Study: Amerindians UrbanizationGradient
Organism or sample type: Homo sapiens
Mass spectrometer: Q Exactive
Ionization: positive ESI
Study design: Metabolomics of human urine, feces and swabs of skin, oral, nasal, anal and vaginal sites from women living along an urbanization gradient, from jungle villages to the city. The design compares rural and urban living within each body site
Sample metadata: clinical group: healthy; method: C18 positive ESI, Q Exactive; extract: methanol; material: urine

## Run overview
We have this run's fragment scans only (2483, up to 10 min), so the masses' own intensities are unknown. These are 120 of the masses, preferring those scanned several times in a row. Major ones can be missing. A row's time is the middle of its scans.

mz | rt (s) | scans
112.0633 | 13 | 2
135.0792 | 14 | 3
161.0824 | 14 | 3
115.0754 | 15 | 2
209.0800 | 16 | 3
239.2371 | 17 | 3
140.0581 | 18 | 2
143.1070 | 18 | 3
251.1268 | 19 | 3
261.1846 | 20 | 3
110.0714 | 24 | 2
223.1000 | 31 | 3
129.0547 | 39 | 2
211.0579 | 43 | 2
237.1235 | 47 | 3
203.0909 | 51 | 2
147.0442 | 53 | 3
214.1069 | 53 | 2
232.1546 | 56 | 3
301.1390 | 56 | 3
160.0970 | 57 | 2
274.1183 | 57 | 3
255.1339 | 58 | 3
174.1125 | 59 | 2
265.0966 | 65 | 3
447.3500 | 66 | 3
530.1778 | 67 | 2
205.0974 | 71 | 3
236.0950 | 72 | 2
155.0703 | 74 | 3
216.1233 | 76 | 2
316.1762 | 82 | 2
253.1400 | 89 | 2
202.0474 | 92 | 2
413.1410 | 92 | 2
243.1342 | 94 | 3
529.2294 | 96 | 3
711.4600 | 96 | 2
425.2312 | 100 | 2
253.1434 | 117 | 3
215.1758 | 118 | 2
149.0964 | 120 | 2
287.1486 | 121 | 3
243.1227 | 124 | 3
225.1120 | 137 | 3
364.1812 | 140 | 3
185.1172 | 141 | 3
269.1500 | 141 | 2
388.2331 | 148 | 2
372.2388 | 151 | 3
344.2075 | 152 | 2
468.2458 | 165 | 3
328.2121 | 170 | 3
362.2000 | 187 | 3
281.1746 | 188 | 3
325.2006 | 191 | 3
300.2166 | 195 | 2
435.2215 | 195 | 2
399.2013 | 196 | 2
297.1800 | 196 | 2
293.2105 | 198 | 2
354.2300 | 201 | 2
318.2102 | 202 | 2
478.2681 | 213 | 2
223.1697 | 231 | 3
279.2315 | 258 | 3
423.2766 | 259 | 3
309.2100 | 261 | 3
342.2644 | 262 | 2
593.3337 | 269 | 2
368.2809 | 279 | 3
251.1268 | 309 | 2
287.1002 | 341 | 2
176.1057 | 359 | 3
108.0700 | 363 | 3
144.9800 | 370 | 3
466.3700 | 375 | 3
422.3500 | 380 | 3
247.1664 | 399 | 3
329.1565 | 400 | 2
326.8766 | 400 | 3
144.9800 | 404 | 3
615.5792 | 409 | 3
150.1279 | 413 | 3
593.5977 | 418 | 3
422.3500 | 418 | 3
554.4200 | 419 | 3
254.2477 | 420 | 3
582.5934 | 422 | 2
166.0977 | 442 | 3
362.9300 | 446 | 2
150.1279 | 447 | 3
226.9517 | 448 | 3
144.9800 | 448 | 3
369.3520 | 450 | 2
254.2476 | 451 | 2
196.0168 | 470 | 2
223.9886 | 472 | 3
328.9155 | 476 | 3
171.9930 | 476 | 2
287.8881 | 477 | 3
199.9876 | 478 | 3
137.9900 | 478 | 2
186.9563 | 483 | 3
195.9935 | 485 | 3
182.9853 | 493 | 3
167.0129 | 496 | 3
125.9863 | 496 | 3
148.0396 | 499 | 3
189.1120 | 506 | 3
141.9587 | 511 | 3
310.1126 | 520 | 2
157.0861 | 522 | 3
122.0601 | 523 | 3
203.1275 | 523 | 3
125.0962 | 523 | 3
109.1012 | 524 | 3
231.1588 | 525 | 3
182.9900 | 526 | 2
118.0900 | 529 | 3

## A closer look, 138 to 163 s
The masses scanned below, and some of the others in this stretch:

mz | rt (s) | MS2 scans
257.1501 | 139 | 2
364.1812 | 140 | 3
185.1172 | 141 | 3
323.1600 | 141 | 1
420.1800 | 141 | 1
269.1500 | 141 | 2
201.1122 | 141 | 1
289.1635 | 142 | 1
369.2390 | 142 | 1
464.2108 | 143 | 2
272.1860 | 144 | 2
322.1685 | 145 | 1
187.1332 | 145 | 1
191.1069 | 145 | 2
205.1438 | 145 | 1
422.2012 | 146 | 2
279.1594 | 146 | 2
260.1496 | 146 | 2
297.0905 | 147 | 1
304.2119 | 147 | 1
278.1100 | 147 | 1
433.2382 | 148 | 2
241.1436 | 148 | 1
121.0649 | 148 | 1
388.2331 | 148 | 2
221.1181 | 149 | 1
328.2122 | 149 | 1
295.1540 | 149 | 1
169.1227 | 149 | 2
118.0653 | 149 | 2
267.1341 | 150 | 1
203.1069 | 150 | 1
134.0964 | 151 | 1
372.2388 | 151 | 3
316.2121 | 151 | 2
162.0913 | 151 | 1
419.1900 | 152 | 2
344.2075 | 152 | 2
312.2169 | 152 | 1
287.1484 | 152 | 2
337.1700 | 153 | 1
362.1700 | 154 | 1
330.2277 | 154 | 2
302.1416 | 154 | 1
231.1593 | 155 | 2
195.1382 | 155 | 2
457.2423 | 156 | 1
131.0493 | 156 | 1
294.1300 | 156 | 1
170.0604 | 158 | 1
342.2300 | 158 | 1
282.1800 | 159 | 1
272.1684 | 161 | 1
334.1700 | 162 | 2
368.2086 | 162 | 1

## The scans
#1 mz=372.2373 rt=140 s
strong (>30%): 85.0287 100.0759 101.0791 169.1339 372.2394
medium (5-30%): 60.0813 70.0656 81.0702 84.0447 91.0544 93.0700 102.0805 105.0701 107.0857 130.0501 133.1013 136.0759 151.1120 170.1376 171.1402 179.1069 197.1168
CAR 12:2;O2, C19H33NO6, [M+H]+; acylcarnitine by its class-specific fragments.
Assigned peaks: 60.0813 = C3H10N+; 70.0656 = C4H8N+; 81.0702 = C6H9+; 84.0447 = C4H6NO+; 85.0287 = C4H5O2+; 91.0544 = C7H7+; 93.0700 = C7H9+; 100.0759 = C5H10NO+; 105.0701 = C8H9+; 107.0857 = C8H11+; 130.0501 = C5H8NO3+; 136.0759 = C8H10NO+; 151.1120 = C10H15O+; 179.1069 = C11H15O2+; 197.1168 = C11H17O3+; 372.2394 = C19H34NO6+ (precursor)

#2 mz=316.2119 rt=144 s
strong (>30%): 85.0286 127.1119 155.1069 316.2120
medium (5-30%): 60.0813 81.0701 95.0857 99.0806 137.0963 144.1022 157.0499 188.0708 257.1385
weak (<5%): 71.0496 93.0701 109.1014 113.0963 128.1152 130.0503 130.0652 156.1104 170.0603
acylcarnitine; CAR 9:1;O; C16H29NO5; [M+H]+. Only the carbons, unsaturation and extra oxygens of the chain are known.
Assigned peaks: 60.0813 = C3H10N+; 81.0701 = C6H9+; 85.0286 = C4H5O2+; 95.0857 = C7H11+; 99.0806 = C6H11O+; 109.1014 = C8H13+; 113.0963 = C7H13O+; 127.1119 = C8H15O+; 130.0503 = C5H8NO3+; 130.0652 = C9H8N+; 137.0963 = C9H13O+; 144.1022 = C7H14NO2+; 155.1069 = C9H15O2+; 157.0499 = C7H9O4+; 257.1385 = C13H21O5+ (C3H9N lost); 316.2120 = C16H30NO5+ (precursor)

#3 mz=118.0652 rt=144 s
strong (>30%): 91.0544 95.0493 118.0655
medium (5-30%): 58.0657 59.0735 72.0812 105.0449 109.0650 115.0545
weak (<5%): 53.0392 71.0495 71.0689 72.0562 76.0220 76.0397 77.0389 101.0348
The ion is C8H8N+.

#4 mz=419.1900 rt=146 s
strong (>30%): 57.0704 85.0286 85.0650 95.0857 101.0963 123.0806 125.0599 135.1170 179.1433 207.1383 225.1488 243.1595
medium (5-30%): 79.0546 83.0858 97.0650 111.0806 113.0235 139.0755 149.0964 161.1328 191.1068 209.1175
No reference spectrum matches. No formula scored well. Precursor loses C6H8O6 to 243.1595, C12H20O10 to 95.0857. Small ions: 161.1328 C12H17+, 135.1170 C10H15+, 113.0235 C5H5O3+, 95.0857 C7H11+, 85.0286 C4H5O2+, 83.0858 C6H11+, 79.0546 C6H7+, 57.0704 C4H9+.

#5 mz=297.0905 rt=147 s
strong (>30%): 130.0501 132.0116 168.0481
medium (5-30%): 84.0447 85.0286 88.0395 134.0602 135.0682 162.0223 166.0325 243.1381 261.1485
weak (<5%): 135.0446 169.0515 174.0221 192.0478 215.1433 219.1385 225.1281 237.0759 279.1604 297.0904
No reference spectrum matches. Formula candidates: C13H17N2O4S+ 0.62. Top candidate: [M+H]+ of C13H16N2O4S. Under C13H17N2O4S+: fragment formulas: 174.0221 C6H8NO3S+, 168.0481 C8H10NOS+, 166.0325 C8H8NOS+, 162.0223 C5H8NO3S+, 134.0602 C8H8NO+, 132.0116 C4H6NO2S+, 130.0501 C5H8NO3+, 88.0395 C3H6NO2+, 85.0286 C4H5O2+, 84.0447 C4H6NO+. Precursor loses C5H7NO3 to 168.0481.

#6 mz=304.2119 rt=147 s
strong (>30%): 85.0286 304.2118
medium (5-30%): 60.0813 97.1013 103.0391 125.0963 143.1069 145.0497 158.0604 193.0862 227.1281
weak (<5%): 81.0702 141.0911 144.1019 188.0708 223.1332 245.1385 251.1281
acylcarnitine; CAR 8:0;O; C15H29NO5; [M+H]+. Only the carbons, unsaturation and extra oxygens of the chain are known.
Assigned peaks: 60.0813 = C3H10N+; 85.0286 = C4H5O2+; 97.1013 = C7H13+; 103.0391 = C4H7O3+; 125.0963 = C8H13O+; 143.1069 = C8H15O2+; 145.0497 = C6H9O4+; 227.1281 = C12H19O4+; 245.1385 = C12H21O5+ (C3H9N lost); 304.2118 = C15H30NO5+ (precursor)

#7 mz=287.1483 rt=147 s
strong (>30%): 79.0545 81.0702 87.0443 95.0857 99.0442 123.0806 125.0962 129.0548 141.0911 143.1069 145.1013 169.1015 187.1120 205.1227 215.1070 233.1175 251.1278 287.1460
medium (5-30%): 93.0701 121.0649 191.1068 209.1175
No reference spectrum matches. Formula candidates: C14H23O6+ 0.69. Top candidate: [M+H]+ of C14H22O6. Under C14H23O6+: assigned ions: 251.1278 C14H19O4+, 233.1175 C14H17O3+, 215.1070 C14H15O2+, 209.1175 C12H17O3+, 205.1227 C13H17O2+, 191.1068 C12H15O2+, 187.1120 C13H15O+, 169.1015 C13H13+, 145.1013 C11H13+, 143.1069 C8H15O2+, 141.0911 C8H13O2+, 129.0548 C6H9O3+, 125.0962 C8H13O+, 123.0806 C8H11O+, 121.0649 C8H9O+, 99.0442 C5H7O2+, 95.0857 C7H11+, 93.0701 C7H9+, 87.0443 C4H7O2+, 81.0702 C6H9+, 79.0545 C6H7+. Precursor loses 2 H2O to 251.1278, 3 H2O to 233.1175, C6H10O4 to 141.0911, C6H10O5 to 125.0962.

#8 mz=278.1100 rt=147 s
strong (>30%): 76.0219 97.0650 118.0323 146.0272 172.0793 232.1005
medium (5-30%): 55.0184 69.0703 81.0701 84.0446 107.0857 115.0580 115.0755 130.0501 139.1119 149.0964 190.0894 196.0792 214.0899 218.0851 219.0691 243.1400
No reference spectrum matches. No formula scored well. Small ions: 130.0501 C5H8NO3+, 84.0446 C4H6NO+, 81.0701 C6H9+, 69.0703 C5H9+, 55.0184 C3H3O+. Commonly read as 84.0446 (glutamate or glutamine fragment), though other structures fit.

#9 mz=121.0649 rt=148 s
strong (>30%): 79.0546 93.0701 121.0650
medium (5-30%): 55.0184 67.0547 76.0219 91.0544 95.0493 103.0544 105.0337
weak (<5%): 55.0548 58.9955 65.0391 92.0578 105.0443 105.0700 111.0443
The ion is C8H9O+.
Assigned peaks: 55.0184 = C3H3O+ (C5H6 lost); 55.0548 = C4H7+ (C4H2O lost); 65.0391 = C5H5+ (C3H4O lost); 67.0547 = C5H7+ (C3H2O lost); 79.0546 = C6H7+ (C2H2O lost); 91.0544 = C7H7+ (CH2O lost); 93.0701 = C7H9+ (CO lost); 95.0493 = C6H7O+ (C2H2 lost); 103.0544 = C8H7+ (H2O lost); 105.0337 = C7H5O+ (CH4 lost); 121.0650 = C8H9O+ (precursor)

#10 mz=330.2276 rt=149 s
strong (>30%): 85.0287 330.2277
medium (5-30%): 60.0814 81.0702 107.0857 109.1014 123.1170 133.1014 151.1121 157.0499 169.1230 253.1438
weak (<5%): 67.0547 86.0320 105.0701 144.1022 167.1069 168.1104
Level 3: CAR 10:1;O | C17H31NO5 | [M+H]+. The places of the oxygens and of any double bond are not determined.
Assigned peaks: 60.0814 = C3H10N+; 81.0702 = C6H9+; 85.0287 = C4H5O2+; 107.0857 = C8H11+; 109.1014 = C8H13+; 123.1170 = C9H15+; 144.1022 = C7H14NO2+; 151.1121 = C10H15O+; 157.0499 = C7H9O4+; 169.1230 = C10H17O2+; 253.1438 = C14H21O4+; 330.2277 = C17H32NO5+ (precursor)

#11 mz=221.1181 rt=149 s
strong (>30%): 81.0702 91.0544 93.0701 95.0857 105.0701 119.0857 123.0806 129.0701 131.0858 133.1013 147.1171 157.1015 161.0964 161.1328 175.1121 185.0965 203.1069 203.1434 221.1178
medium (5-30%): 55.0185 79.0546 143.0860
The ion is C13H17O3+.
Assigned peaks: 55.0185 = C3H3O+; 79.0546 = C6H7+; 81.0702 = C6H9+; 91.0544 = C7H7+; 93.0701 = C7H9+; 95.0857 = C7H11+; 105.0701 = C8H9+; 119.0857 = C9H11+; 123.0806 = C8H11O+ (C5H6O2 lost); 129.0701 = C10H9+ (C3H8O3 lost); 131.0858 = C10H11+ (C3H6O3 lost); 143.0860 = C11H11+ (C2H6O3 lost); 147.1171 = C11H15+ (C2H2O3 lost); 157.1015 = C12H13+ (CH2O2 + H2O lost); 161.0964 = C11H13O+ (C2H4O2 lost); 175.1121 = C12H15O+ (CH2O2 lost); 185.0965 = C13H13O+ (2 H2O lost); 203.1069 = C13H15O2+ (H2O lost); 221.1178 = C13H17O3+ (precursor)

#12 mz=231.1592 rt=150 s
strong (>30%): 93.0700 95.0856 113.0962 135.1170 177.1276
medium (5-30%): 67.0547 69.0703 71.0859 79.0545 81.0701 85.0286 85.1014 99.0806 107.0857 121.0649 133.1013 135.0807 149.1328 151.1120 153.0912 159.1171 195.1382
C12H23O4+; most likely C12H22O4 as [M+H]+. No structure assigned.
Assigned peaks: 67.0547 = C5H7+; 69.0703 = C5H9+; 71.0859 = C5H11+; 79.0545 = C6H7+; 81.0701 = C6H9+; 85.0286 = C4H5O2+; 85.1014 = C6H13+; 93.0700 = C7H9+; 95.0856 = C7H11+; 99.0806 = C6H11O+; 107.0857 = C8H11+; 113.0962 = C7H13O+; 121.0649 = C8H9O+; 135.0807 = C9H11O+; 135.1170 = C10H15+; 149.1328 = C11H17+; 151.1120 = C10H15O+; 153.0912 = C9H13O2+; 159.1171 = C12H15+; 177.1276 = C12H17O+ (3 H2O lost); 195.1382 = C12H19O2+ (2 H2O lost)

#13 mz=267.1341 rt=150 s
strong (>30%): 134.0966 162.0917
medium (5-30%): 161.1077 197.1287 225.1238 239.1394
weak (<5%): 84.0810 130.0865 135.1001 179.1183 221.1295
C13H19N2O4+; most likely C13H18N2O4 as [M+H]+. No structure assigned. Likely class: Carboxylic acids and derivatives.
Assigned peaks: 134.0966 = C9H12N+; 161.1077 = C10H13N2+; 162.0917 = C10H12NO+; 179.1183 = C10H15N2O+ (C3H4O3 lost); 197.1287 = C10H17N2O2+ (C3H2O2 lost); 225.1238 = C11H17N2O3+ (C2H2O lost); 239.1394 = C12H19N2O3+ (CO lost)
Chance of each structure for C13H18N2O4 [M+H]+: CC(=O)NC(CCCCn1cccc1C=O)C(=O)O (in silico): 0.19; something else: 0.81

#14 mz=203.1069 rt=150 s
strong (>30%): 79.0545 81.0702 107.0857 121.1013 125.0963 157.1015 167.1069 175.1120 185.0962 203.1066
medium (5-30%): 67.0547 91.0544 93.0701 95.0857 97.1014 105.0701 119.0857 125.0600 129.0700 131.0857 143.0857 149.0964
The ion is C13H15O2+. May be an in-source fragment.
Assigned peaks: 67.0547 = C5H7+; 79.0545 = C6H7+; 81.0702 = C6H9+; 91.0544 = C7H7+; 93.0701 = C7H9+; 95.0857 = C7H11+; 105.0701 = C8H9+ (C5H6O2 lost); 107.0857 = C8H11+ (C5H4O2 lost); 119.0857 = C9H11+ (C4H4O2 lost); 125.0600 = C7H9O2+ (C6H6 lost); 129.0700 = C10H9+ (C3H6O2 lost); 131.0857 = C10H11+ (C3H4O2 lost); 143.0857 = C11H11+ (C2H4O2 lost); 149.0964 = C10H13O+ (C3H2O lost); 157.1015 = C12H13+ (CH2O2 lost); 175.1120 = C12H15O+ (CO lost); 185.0962 = C13H13O+ (H2O lost); 203.1066 = C13H15O2+ (precursor)

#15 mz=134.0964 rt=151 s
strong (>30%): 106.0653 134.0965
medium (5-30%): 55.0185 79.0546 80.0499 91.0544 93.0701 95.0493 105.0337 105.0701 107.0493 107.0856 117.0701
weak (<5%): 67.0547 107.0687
The ion is C9H12N+.
Assigned peaks: 79.0546 = C6H7+ (C3H5N lost); 80.0499 = C5H6N+ (C4H6 lost); 91.0544 = C7H7+ (C2H5N lost); 93.0701 = C7H9+ (C2H3N lost); 105.0701 = C8H9+ (CH3N lost); 106.0653 = C7H8N+ (C2H4 lost); 107.0856 = C8H11+ (HCN lost); 117.0701 = C9H9+ (NH3 lost); 134.0965 = C9H12N+ (precursor)

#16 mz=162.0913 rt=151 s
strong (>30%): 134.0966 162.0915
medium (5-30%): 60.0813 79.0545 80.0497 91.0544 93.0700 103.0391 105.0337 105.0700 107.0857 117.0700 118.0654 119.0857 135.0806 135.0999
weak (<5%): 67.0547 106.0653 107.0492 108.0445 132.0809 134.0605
The ion is C10H12NO+.
Assigned peaks: 79.0545 = C6H7+ (C4H5NO lost); 80.0497 = C5H6N+ (C5H6O lost); 91.0544 = C7H7+ (C3H5NO lost); 93.0700 = C7H9+ (C3H3NO lost); 105.0337 = C7H5O+ (C3H7N lost); 105.0700 = C8H9+ (C2H3NO lost); 107.0857 = C8H11+ (C2HNO lost); 108.0445 = C6H6NO+ (C4H6 lost); 117.0700 = C9H9+ (CH3NO lost); 118.0654 = C8H8N+ (C2H4O lost); 119.0857 = C9H11+ (HNCO lost); 134.0966 = C9H12N+ (CO lost); 135.0806 = C9H11O+ (HCN lost); 162.0915 = C10H12NO+ (precursor)

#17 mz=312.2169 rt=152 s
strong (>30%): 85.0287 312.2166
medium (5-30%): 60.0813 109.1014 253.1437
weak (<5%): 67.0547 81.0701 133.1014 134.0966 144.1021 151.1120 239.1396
Lipid: CAR 10:2 (C17H29NO4, [M+H]+).
Assigned peaks: 60.0813 = C3H10N+; 85.0287 = C4H5O2+; 109.1014 = C8H13+; 253.1437 = C14H21O4+ (C3H9N lost); 312.2166 = C17H30NO4+ (precursor)

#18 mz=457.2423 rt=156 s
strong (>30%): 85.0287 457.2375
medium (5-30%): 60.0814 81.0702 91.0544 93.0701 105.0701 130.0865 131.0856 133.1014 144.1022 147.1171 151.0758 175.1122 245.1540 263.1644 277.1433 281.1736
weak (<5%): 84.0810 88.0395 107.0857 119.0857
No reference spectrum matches. No formula scored well. Small ions: 147.1171 C11H15+, 131.0856 C10H11+, 105.0701 C8H9+, 93.0701 C7H9+, 91.0544 C7H7+, 85.0287 C4H5O2+, 81.0702 C6H9+, 60.0814 C3H10N+. Commonly read as 85.0287 (the acylcarnitine marker), though other structures fit.

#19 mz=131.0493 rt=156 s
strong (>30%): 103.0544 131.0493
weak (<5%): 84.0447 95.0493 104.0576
The ion is C9H7O+.
Assigned peaks: 103.0544 = C8H7+ (CO lost); 131.0493 = C9H7O+ (precursor)

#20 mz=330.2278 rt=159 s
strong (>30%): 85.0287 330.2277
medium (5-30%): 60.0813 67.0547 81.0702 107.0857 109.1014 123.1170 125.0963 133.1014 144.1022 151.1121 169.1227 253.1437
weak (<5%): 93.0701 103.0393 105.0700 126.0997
acylcarnitine; CAR 10:1;O; C17H31NO5; [M+H]+.
Assigned peaks: 60.0813 = C3H10N+; 67.0547 = C5H7+; 81.0702 = C6H9+; 85.0287 = C4H5O2+; 107.0857 = C8H11+; 109.1014 = C8H13+; 123.1170 = C9H15+; 125.0963 = C8H13O+; 144.1022 = C7H14NO2+; 151.1121 = C10H15O+; 169.1227 = C10H17O2+; 253.1437 = C14H21O4+; 330.2277 = C17H32NO5+ (precursor)

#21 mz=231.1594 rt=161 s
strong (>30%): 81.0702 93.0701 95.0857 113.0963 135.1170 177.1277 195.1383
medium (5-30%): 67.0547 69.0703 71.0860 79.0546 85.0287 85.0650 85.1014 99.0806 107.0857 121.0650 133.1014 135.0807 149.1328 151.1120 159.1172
C12H23O4+; most likely C12H22O4 as [M+H]+. No structure assigned.
Assigned peaks: 67.0547 = C5H7+; 69.0703 = C5H9+; 71.0860 = C5H11+; 79.0546 = C6H7+; 81.0702 = C6H9+; 85.0287 = C4H5O2+; 85.0650 = C5H9O+; 85.1014 = C6H13+; 93.0701 = C7H9+; 95.0857 = C7H11+; 99.0806 = C6H11O+; 107.0857 = C8H11+; 113.0963 = C7H13O+; 121.0650 = C8H9O+; 135.0807 = C9H11O+; 135.1170 = C10H15+; 149.1328 = C11H17+; 151.1120 = C10H15O+; 159.1172 = C12H15+; 177.1277 = C12H17O+ (3 H2O lost); 195.1383 = C12H19O2+ (2 H2O lost)

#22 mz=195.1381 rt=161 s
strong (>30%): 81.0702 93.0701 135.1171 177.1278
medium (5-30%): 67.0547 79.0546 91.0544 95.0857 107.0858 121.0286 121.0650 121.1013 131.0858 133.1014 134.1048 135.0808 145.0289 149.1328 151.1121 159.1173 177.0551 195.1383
The ion is C12H19O2+. May be an in-source fragment.
Assigned peaks: 67.0547 = C5H7+; 79.0546 = C6H7+; 81.0702 = C6H9+; 91.0544 = C7H7+; 93.0701 = C7H9+; 95.0857 = C7H11+; 107.0858 = C8H11+ (C4H8O2 lost); 121.0650 = C8H9O+ (C4H10O lost); 131.0858 = C10H11+; 135.0808 = C9H11O+ (C3H8O lost); 135.1171 = C10H15+ (C2H4O2 lost); 149.1328 = C11H17+ (CH2O2 lost); 151.1121 = C10H15O+ (C2H4O lost); 159.1173 = C12H15+ (2 H2O lost); 177.1278 = C12H17O+ (H2O lost); 195.1383 = C12H19O2+ (precursor)

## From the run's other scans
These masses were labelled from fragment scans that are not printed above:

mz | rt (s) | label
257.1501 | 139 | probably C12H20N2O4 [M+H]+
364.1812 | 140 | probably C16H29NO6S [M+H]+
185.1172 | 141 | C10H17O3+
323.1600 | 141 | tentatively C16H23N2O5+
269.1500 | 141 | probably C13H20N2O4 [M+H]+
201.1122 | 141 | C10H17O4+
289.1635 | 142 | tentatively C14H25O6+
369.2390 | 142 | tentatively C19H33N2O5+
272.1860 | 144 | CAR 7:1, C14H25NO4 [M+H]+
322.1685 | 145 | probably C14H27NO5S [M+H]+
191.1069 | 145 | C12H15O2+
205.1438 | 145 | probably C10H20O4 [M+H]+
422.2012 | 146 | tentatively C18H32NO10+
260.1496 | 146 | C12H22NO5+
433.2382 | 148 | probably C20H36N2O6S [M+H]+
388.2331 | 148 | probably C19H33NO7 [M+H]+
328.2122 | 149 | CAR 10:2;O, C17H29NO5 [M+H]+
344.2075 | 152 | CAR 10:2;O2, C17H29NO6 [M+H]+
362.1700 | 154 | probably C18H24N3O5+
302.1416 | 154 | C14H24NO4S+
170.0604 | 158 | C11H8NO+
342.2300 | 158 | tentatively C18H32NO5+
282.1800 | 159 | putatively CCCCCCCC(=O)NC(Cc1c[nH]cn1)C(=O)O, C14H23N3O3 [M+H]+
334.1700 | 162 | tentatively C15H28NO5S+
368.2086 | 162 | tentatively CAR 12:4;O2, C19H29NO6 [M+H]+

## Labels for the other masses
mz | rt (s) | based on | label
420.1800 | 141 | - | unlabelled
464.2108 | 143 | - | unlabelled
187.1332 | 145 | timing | probably [M+H-H2O]+ of the molecule that gives 205.1438 (C10H20O4)
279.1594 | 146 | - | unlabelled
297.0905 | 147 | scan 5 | unlabelled
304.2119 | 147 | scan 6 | CAR 8:0;O, C15H29NO5 [M+H]+
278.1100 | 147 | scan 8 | unlabelled
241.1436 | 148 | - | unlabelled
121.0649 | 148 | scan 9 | C8H9O+
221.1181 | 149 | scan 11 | C13H17O3+
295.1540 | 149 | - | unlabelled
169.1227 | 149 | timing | probably [M+H-2H2O]+ of the molecule that gives 205.1438 (C10H20O4)
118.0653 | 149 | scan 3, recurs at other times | probably C8H8N+ (perhaps background, or a peak's tail)
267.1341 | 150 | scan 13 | probably C13H18N2O4 [M+H]+
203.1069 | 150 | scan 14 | C13H15O2+
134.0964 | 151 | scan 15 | C9H12N+
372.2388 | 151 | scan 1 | CAR 12:2;O2, C19H33NO6 [M+H]+
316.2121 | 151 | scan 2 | CAR 9:1;O, C16H29NO5 [M+H]+
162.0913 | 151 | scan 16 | C10H12NO+
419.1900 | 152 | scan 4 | unlabelled
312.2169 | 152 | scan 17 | CAR 10:2, C17H29NO4 [M+H]+
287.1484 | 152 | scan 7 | unlabelled
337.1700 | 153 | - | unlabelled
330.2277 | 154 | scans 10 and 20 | CAR 10:1;O, C17H31NO5 [M+H]+
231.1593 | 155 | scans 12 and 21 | probably C12H22O4 [M+H]+
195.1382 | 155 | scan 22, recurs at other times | C12H19O2+ (perhaps background, or a peak's tail)
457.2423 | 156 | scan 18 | unlabelled
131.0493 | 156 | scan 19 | C9H7O+
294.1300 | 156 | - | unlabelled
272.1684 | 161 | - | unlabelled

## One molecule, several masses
- At 145 s, 3 masses probably come from one molecule, C10H20O4: 205.1438 [M+H]+, 187.1332 [M+H-H2O]+ and 169.1227 [M+H-2H2O]+.